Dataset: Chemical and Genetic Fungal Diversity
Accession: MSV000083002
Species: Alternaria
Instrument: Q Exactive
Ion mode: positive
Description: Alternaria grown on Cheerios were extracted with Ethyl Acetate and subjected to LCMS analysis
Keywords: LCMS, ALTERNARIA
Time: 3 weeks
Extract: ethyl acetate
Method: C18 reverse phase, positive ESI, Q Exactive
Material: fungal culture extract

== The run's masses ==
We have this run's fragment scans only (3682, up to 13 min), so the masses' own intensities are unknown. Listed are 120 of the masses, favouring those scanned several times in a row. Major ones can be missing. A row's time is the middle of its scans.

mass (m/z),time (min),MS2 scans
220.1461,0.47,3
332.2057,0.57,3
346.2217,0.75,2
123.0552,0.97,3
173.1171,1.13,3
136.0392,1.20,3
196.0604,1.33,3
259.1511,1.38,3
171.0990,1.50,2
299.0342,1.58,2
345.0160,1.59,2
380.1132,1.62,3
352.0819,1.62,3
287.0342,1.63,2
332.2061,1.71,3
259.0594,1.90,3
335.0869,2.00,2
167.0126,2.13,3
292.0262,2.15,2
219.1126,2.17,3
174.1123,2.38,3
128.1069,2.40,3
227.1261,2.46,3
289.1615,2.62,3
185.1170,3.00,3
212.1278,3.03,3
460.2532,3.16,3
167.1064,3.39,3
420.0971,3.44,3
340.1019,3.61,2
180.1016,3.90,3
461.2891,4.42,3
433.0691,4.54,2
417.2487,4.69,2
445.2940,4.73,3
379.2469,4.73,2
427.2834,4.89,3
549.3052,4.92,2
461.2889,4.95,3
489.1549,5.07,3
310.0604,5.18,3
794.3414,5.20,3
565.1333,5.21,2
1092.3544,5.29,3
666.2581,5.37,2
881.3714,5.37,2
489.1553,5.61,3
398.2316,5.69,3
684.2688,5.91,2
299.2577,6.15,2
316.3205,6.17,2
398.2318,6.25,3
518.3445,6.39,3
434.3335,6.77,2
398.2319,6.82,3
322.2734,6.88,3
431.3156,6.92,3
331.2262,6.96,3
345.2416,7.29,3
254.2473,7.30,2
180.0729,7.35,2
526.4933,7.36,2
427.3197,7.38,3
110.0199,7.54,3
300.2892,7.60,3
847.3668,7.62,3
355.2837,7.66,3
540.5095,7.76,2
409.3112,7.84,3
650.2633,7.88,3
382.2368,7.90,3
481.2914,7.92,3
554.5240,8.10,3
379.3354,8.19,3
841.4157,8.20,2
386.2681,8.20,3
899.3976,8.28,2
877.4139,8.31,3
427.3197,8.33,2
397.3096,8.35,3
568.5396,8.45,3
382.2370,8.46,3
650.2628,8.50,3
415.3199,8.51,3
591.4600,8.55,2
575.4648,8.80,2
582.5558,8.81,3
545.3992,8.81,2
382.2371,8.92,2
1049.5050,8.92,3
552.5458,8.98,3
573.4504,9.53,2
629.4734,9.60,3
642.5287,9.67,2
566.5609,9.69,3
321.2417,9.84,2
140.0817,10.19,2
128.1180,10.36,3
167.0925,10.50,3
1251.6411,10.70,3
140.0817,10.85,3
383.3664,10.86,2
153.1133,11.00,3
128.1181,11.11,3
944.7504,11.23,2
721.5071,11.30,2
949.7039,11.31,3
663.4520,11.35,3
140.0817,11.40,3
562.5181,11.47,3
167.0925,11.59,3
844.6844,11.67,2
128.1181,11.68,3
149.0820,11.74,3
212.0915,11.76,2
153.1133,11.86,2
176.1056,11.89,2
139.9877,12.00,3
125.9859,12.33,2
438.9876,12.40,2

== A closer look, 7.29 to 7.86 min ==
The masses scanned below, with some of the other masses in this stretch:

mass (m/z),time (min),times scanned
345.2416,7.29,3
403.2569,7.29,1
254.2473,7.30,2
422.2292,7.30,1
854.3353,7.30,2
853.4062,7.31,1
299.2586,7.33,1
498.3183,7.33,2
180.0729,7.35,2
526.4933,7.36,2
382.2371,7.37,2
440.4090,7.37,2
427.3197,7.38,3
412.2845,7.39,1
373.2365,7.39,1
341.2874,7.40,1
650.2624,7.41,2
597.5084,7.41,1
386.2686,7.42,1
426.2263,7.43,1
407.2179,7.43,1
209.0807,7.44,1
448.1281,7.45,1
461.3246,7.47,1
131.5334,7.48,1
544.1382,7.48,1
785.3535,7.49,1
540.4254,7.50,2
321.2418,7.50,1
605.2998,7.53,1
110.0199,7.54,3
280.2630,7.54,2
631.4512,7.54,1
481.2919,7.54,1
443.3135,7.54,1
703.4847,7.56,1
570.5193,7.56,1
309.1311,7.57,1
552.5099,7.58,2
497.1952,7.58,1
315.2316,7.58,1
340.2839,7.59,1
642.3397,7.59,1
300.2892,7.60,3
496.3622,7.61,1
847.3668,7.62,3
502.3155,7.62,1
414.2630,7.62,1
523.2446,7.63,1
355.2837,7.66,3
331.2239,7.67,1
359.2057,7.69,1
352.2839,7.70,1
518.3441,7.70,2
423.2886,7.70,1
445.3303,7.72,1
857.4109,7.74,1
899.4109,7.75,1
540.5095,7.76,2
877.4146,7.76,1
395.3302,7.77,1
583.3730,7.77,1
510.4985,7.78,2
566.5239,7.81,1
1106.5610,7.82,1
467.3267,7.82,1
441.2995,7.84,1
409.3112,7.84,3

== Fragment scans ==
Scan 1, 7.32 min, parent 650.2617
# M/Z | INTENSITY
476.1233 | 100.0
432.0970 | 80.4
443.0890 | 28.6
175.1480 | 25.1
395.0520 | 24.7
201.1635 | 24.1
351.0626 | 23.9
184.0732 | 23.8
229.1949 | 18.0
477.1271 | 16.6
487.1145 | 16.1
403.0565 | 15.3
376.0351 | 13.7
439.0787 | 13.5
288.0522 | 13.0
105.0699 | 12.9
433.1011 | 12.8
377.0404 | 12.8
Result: By mass alone: 105.0699 C8H9+. No confident formula. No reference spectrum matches.

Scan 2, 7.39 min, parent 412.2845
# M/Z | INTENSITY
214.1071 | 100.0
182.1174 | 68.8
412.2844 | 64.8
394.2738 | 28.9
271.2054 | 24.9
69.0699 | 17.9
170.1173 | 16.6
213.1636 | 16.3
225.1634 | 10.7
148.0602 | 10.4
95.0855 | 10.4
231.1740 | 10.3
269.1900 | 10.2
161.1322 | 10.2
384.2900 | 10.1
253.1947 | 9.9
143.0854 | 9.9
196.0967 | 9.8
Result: Composition C26H38NO3+; not identified further. (p = 0.99). Class: Prenol lipids.
Peak formulas, by exact mass:
- 69.0699 = C5H9+
- 95.0855 = C7H11+
- 143.0854 = C11H11+
- 161.1322 = C12H17+
- 170.1173 = C9H16NO2+
- 182.1174 = C10H16NO2+
- 196.0967 = C10H14NO3+
- 213.1636 = C16H21+
- 225.1634 = C17H21+
- 231.1740 = C16H23O+
- 253.1947 = C19H25+
- 269.1900 = C19H25O+
- 271.2054 = C19H27O+
- 384.2900 = C25H38NO2+ loss of CO
- 394.2738 = C26H36NO2+ loss of H2O
- 412.2844 = precursor

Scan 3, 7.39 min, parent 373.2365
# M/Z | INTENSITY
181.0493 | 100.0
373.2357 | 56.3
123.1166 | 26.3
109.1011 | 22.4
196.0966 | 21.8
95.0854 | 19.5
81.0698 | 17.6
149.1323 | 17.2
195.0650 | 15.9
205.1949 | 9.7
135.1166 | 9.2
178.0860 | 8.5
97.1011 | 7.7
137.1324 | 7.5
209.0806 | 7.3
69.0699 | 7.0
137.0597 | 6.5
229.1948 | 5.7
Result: Composition C23H33O4+; not identified further. (p = 0.93).
Peak formulas, by exact mass:
- 69.0699 = C5H9+
- 81.0698 = C6H9+
- 95.0854 = C7H11+
- 97.1011 = C7H13+
- 109.1011 = C8H13+
- 123.1166 = C9H15+
- 135.1166 = C10H15+
- 137.0597 = C8H9O2+
- 137.1324 = C10H17+
- 149.1323 = C11H17+
- 181.0493 = C9H9O4+
- 195.0650 = C10H11O4+
- 205.1949 = C15H25+
- 209.0806 = C11H13O4+
- 229.1948 = C17H25+
- 373.2357 = precursor

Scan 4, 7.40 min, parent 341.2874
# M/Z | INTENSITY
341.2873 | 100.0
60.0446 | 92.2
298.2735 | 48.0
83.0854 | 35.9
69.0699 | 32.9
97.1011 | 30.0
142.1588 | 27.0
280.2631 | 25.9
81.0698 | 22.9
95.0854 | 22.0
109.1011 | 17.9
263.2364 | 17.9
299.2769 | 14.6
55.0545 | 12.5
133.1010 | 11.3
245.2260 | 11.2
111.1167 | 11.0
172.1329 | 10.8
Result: Ion formula probably C20H38NO3+. The selected precursor is its M+1 isotope peak. (p = 0.80)

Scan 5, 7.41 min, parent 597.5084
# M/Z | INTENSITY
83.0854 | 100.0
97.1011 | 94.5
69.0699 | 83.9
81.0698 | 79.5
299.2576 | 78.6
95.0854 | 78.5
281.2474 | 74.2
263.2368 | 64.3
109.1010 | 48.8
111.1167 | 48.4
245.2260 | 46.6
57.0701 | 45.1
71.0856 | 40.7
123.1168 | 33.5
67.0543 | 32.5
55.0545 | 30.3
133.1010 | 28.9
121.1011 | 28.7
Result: Composition C36H69O6+; not identified further. (p = 0.99).
Peak formulas, by exact mass:
- 55.0545 = C4H7+
- 57.0701 = C4H9+
- 67.0543 = C5H7+
- 69.0699 = C5H9+
- 71.0856 = C5H11+
- 81.0698 = C6H9+
- 83.0854 = C6H11+
- 95.0854 = C7H11+
- 97.1011 = C7H13+
- 109.1010 = C8H13+
- 111.1167 = C8H15+
- 123.1168 = C9H15+
- 133.1010 = C10H13+
- 245.2260 = C18H29+
- 263.2368 = C18H31O+
- 281.2474 = C18H33O2+
- 299.2576 = C18H35O3+

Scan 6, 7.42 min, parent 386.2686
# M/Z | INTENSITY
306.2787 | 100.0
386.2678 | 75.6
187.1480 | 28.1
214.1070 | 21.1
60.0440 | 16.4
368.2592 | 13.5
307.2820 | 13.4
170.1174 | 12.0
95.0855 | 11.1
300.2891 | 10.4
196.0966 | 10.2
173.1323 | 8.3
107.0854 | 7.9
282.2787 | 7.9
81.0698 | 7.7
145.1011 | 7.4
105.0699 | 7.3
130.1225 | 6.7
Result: Ion C24H36NO3+, likely [M+H]+ of C24H35NO3; structure open.

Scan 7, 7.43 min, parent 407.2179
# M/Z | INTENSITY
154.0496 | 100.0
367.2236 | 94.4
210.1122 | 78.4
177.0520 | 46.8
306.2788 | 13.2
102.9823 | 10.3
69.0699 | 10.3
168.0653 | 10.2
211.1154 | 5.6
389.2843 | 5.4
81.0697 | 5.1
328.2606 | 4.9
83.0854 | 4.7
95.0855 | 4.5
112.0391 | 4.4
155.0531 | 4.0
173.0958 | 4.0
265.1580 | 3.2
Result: By mass alone: 168.0653 C8H10NO3+, 154.0496 C7H8NO3+, 81.0697 C6H9+, 69.0699 C5H9+. No confident formula. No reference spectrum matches.

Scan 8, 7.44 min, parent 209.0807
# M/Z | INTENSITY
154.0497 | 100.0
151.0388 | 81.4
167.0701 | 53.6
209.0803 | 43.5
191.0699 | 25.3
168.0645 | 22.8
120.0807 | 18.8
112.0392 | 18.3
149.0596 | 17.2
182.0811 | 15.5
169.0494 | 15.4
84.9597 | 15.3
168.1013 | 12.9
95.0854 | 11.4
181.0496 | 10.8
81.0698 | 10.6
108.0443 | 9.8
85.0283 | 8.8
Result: Precursor loses H2O to 191.0699, C2H4 to 181.0496, C2H2O to 167.0701, C2H4O2 to 149.0596. By mass alone: 169.0494 C8H9O4+, 167.0701 C9H11O3+, 154.0497 C7H8NO3+, 95.0854 C7H11+, 85.0283 C4H5O2+, 81.0698 C6H9+. No confident formula. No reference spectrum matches.

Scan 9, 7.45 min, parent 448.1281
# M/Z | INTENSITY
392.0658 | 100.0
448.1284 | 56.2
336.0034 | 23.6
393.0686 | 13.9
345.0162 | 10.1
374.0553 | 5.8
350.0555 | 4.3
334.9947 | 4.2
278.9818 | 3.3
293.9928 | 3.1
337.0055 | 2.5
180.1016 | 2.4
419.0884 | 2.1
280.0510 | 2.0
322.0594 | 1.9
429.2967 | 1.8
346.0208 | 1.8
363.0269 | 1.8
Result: Reads as metal adduct ion. (p = 0.50)

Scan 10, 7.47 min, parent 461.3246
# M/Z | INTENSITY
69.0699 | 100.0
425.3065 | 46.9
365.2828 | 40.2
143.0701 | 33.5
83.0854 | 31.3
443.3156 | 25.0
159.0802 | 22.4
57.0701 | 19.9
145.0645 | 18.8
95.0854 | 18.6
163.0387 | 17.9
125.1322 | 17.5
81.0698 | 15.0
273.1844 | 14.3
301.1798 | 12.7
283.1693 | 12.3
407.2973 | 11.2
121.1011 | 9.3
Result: By mass alone: 143.0701 C7H11O3+, 125.1322 C9H17+, 95.0854 C7H11+, 83.0854 C6H11+, 81.0698 C6H9+, 69.0699 C5H9+, 57.0701 C4H9+. No confident formula. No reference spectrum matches.

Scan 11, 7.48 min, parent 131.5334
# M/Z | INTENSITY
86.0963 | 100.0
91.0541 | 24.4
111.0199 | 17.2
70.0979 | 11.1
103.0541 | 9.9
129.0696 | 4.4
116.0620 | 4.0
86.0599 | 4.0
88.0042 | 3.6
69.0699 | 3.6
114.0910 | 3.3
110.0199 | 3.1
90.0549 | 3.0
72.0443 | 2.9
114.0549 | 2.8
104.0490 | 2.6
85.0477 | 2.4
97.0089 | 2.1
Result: No confident formula. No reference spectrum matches.

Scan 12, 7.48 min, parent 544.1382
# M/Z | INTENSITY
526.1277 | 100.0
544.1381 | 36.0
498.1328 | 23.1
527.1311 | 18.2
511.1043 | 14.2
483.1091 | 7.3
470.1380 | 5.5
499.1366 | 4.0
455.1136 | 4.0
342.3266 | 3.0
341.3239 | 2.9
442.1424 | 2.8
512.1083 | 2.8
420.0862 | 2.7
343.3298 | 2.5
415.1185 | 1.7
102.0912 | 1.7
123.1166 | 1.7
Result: Formula only (level 4): ion C33H22NO7+; adduct uncertain.
Peak formulas, by exact mass:
- 470.1380 = C31H20NO4+ loss of C2H2O3
- 498.1328 = C32H20NO5+ loss of CH2O2
- 511.1043 = C32H17NO6+•
- 526.1277 = C33H20NO6+ loss of H2O
- 544.1381 = precursor

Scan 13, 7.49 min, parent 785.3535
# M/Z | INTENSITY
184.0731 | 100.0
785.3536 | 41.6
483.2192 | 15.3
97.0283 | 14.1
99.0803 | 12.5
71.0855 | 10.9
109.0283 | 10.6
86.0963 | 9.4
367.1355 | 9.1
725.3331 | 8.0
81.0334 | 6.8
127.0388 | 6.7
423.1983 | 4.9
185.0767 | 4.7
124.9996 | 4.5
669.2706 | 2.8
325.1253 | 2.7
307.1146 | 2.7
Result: By mass alone: 127.0388 C6H7O3+, 109.0283 C6H5O2+, 99.0803 C6H11O+, 97.0283 C5H5O2+, 86.0963 C5H12N+, 81.0334 C5H5O+, 71.0855 C5H11+. No confident formula. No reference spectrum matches.

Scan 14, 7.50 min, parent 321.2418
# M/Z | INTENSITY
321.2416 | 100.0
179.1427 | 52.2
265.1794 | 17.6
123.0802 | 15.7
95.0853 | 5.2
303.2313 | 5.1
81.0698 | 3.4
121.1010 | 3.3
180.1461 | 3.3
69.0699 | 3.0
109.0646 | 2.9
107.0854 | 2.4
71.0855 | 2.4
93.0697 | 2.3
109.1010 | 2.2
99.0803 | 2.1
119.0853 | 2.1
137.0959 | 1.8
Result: A weak lead: FA 20:4;O, C20H32O3, [M+H]+. (p = 0.53).
Peak formulas, by exact mass:
- 69.0699 = C5H9+
- 71.0855 = C5H11+
- 81.0698 = C6H9+
- 93.0697 = C7H9+
- 95.0853 = C7H11+
- 99.0803 = C6H11O+
- 107.0854 = C8H11+
- 109.0646 = C7H9O+
- 109.1010 = C8H13+
- 119.0853 = C9H11+
- 123.0802 = C8H11O+
- 179.1427 = C12H19O+
- 265.1794 = C16H25O3+ loss of C4H8
- 303.2313 = C20H31O2+ loss of H2O
- 321.2416 = precursor

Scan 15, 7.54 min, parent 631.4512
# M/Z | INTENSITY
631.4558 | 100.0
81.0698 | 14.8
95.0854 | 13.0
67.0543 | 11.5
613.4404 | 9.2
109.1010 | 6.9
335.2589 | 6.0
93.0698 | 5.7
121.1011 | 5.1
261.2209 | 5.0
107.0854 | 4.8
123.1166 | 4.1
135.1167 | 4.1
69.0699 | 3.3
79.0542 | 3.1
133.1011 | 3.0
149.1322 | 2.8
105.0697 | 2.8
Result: Ion C36H64NaO7+, likely [M+Na]+ of C36H64O7; structure open. This scan alone may not settle the call. (p = 0.76).
Peak formulas, by exact mass:
- 67.0543 = C5H7+
- 69.0699 = C5H9+
- 79.0542 = C6H7+
- 81.0698 = C6H9+
- 93.0698 = C7H9+
- 95.0854 = C7H11+
- 105.0697 = C8H9+
- 107.0854 = C8H11+
- 109.1010 = C8H13+
- 123.1166 = C9H15+
- 133.1011 = C10H13+
- 135.1167 = C10H15+
- 149.1322 = C11H17+
- 261.2209 = C18H29O+
- 631.4558 = precursor

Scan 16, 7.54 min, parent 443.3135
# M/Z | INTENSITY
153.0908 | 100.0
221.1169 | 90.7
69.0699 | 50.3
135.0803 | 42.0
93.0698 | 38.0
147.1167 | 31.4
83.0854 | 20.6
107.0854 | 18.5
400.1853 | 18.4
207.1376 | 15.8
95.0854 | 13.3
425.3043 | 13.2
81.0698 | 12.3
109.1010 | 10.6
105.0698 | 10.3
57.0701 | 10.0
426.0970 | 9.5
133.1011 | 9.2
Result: Ion C28H43O4+, likely [M+H]+ of C28H42O4; structure open. (p = 0.73).
Peak formulas, by exact mass:
- 57.0701 = C4H9+
- 69.0699 = C5H9+
- 81.0698 = C6H9+
- 83.0854 = C6H11+
- 93.0698 = C7H9+
- 95.0854 = C7H11+
- 105.0698 = C8H9+
- 107.0854 = C8H11+
- 109.1010 = C8H13+
- 133.1011 = C10H13+
- 135.0803 = C9H11O+
- 147.1167 = C11H15+
- 153.0908 = C9H13O2+
- 207.1376 = C13H19O2+
- 221.1169 = C13H17O3+
- 425.3043 = C28H41O3+ loss of H2O

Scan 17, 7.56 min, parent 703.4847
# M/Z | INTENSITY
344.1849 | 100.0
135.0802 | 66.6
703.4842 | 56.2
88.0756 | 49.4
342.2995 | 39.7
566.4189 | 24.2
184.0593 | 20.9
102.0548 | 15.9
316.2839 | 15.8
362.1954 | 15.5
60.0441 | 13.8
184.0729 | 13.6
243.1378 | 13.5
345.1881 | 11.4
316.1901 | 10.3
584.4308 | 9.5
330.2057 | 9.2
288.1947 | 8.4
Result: By mass alone: 135.0802 C9H11O+, 102.0548 C4H8NO2+, 88.0756 C4H10NO+, 60.0441 C2H6NO+. No confident formula. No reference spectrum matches.

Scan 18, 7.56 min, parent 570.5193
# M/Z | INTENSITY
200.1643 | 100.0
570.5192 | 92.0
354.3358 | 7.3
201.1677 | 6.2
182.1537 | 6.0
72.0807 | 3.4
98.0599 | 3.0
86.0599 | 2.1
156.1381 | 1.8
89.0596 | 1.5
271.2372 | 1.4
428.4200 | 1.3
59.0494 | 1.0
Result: Formula candidates: C33H68N3O4+ 0.28. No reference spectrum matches.

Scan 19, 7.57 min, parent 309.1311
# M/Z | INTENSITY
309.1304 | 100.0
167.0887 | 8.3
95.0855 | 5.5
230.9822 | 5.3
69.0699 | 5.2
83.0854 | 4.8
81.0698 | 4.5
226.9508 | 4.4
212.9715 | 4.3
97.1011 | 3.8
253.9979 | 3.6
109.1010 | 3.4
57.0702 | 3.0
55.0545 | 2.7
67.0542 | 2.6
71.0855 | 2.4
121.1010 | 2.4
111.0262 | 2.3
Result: Ion C14H22NaO6+, likely [M+Na]+ of C14H22O6; structure open. (p = 0.71).
Peak formulas, by exact mass:
- 55.0545 = C4H7+
- 57.0702 = C4H9+
- 67.0542 = C5H7+
- 69.0699 = C5H9+
- 71.0855 = C5H11+
- 81.0698 = C6H9+
- 83.0854 = C6H11+
- 95.0855 = C7H11+
- 97.1011 = C7H13+
- 109.1010 = C8H13+
- 309.1304 = precursor

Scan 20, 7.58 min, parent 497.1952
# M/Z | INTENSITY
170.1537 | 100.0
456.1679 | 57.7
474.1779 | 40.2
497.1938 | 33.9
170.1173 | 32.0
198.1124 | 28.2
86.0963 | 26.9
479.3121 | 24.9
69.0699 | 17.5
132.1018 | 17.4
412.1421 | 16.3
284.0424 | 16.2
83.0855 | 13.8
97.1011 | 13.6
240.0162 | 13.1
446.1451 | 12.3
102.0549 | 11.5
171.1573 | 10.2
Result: By mass alone: 170.1537 C10H20NO+, 170.1173 C9H16NO2+, 132.1018 C6H14NO2+, 102.0549 C4H8NO2+, 97.1011 C7H13+, 86.0963 C5H12N+, 83.0855 C6H11+, 69.0699 C5H9+. Often a marker: 86.0963 (leucine or isoleucine immonium); isomers are possible. No confident formula. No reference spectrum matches.

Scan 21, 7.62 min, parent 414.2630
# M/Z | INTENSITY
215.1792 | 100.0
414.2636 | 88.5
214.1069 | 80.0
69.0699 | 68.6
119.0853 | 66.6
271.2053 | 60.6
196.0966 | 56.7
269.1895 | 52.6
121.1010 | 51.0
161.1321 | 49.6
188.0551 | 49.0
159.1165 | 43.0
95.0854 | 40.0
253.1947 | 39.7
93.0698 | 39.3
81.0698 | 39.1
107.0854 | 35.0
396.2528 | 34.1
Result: Composition C25H36NO4+; not identified further. (p = 0.98).
Peak formulas, by exact mass:
- 69.0699 = C5H9+
- 81.0698 = C6H9+
- 93.0698 = C7H9+
- 95.0854 = C7H11+
- 107.0854 = C8H11+
- 119.0853 = C9H11+
- 159.1165 = C12H15+
- 161.1321 = C12H17+
- 196.0966 = C10H14NO3+
- 214.1069 = C10H16NO4+
- 215.1792 = C16H23+
- 253.1947 = C19H25+
- 269.1895 = C19H25O+
- 271.2053 = C19H27O+
- 396.2528 = C25H34NO3+ loss of H2O
- 414.2636 = precursor

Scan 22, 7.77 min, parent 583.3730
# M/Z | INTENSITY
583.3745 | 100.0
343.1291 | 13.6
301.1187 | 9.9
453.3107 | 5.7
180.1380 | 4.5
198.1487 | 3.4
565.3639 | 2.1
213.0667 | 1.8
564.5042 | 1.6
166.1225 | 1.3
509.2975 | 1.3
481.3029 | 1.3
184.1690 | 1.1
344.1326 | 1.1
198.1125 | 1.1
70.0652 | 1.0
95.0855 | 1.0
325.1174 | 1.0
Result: Ion C29H56N2NaO6S+, likely [M+Na]+ of C29H56N2O6S; structure open. (p = 0.97).
Peak formulas, by exact mass:
- 70.0652 = C4H8N+
- 95.0855 = C7H11+
- 166.1225 = C10H16NO+
- 180.1380 = C11H18NO+
- 184.1690 = C11H22NO+
- 198.1125 = C10H16NO3+
- 198.1487 = C11H20NO2+
- 343.1291 = C13H24N2NaO5S+
- 453.3107 = C23H46N2NaO3S+
- 565.3639 = C29H54N2NaO5S+ loss of H2O
- 583.3745 = precursor
Chance of each structure for C29H56N2O6S [M+Na]+:
- CCCCCCCCCCCCCCCC(O)CC(=O)SCCNC(=O)CCNC(=O)C(O)C(C)(C)CO (in silico) 0.22
- not listed 0.78

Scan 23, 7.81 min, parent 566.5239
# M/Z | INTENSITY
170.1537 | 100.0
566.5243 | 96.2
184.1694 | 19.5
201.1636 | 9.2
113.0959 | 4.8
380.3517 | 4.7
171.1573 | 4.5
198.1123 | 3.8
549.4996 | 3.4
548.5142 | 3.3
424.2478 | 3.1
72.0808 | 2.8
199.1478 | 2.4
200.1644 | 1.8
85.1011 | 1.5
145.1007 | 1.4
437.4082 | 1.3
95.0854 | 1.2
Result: Ion C34H68N3O3+, likely [M+H]+ of C34H67N3O3; structure open. (p = 0.86). Class: Fatty Acyls.
Peak formulas, by exact mass:
- 113.0959 = C7H13O+
- 170.1537 = C10H20NO+
- 184.1694 = C11H22NO+
- 201.1636 = C15H21+
- 380.3517 = C24H46NO2+
- 566.5243 = precursor

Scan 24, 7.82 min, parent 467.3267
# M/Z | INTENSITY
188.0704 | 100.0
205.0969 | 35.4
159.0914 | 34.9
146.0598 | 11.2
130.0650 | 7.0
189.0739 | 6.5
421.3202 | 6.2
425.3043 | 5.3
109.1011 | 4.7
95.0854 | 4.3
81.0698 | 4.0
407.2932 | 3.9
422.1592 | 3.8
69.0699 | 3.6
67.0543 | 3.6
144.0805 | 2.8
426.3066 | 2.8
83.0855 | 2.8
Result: Ion C29H43N2O3+, likely [M+H]+ of C29H42N2O3; structure open. (p = 0.95). Class: Carboxylic acids and derivatives.
Peak formulas, by exact mass:
- 95.0854 = C7H11+
- 109.1011 = C8H13+
- 130.0650 = C9H8N+
- 146.0598 = C9H8NO+
- 159.0914 = C10H11N2+
- 188.0704 = C11H10NO2+
- 205.0969 = C11H13N2O2+
- 421.3202 = C28H41N2O+ loss of CH2O2
- 425.3043 = C28H41O3+ loss of CH2N2

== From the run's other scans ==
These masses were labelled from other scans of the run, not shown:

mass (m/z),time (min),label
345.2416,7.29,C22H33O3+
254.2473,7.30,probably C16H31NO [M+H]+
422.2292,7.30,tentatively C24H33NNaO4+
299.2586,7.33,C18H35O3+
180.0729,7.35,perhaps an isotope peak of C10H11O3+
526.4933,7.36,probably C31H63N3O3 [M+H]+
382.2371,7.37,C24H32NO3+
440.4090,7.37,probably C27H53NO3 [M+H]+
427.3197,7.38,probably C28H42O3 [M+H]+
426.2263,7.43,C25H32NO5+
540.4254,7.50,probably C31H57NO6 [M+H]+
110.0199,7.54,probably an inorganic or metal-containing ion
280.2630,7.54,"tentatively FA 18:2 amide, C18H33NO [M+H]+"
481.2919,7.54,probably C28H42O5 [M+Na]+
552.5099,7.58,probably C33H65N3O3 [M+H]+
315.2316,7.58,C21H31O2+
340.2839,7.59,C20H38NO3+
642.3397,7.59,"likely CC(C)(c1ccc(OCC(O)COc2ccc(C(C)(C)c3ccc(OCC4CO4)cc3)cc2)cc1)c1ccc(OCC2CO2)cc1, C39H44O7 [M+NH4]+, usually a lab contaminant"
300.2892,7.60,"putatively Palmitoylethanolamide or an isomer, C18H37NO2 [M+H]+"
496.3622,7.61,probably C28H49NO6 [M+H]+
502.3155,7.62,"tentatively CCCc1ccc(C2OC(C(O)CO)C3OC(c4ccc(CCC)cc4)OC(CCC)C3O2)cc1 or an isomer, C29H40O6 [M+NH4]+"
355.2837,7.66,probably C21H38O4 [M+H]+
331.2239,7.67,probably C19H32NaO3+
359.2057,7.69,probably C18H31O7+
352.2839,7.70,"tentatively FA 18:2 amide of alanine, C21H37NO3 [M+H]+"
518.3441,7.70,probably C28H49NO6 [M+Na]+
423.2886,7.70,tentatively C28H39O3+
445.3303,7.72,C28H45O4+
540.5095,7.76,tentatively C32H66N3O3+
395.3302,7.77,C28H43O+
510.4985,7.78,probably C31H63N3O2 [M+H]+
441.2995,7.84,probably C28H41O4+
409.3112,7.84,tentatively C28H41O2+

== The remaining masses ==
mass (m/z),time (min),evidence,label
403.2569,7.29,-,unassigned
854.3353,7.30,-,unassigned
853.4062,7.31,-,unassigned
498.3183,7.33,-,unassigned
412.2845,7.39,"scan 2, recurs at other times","C26H38NO3+ (perhaps background, or a peak's tail)"
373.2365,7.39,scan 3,C23H33O4+
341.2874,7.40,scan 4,perhaps an isotope peak of C20H38NO3+
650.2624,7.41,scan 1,unassigned
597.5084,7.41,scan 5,C36H69O6+
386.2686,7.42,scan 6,probably C24H35NO3 [M+H]+
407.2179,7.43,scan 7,unassigned
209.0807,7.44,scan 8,unassigned
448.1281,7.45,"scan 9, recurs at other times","probably a metal adduct ion (perhaps background, or a peak's tail)"
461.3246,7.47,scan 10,unassigned
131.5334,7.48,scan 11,unassigned
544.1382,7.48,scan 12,C33H22NO7+
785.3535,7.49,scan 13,unassigned
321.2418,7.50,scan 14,"tentatively FA 20:4;O, C20H32O3 [M+H]+"
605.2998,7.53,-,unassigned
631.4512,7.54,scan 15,probably C36H64O7 [M+Na]+
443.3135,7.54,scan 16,probably C28H42O4 [M+H]+
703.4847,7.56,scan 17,unassigned
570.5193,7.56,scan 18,unassigned
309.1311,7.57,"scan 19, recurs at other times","probably C14H22O6 [M+Na]+ (perhaps background, or a peak's tail)"
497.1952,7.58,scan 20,unassigned
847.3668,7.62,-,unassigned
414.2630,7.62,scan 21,C25H36NO4+
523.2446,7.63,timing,probably [M+K]+ of the molecule that gives 502.3155 (C29H40O6)
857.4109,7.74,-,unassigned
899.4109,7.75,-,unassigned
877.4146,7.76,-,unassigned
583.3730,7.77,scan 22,probably C29H56N2O6S [M+Na]+
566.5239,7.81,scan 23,probably C34H67N3O3 [M+H]+
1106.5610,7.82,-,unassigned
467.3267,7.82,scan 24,probably C29H42N2O3 [M+H]+

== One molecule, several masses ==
- At 7.62 min, 2 masses probably come from one molecule, tentatively CCCc1ccc(C2OC(C(O)CO)C3OC(c4ccc(CCC)cc4)OC(CCC)C3O2)cc1 or an isomer (C29H40O6): 502.3155 [M+NH4]+ and 523.2446 [M+K]+.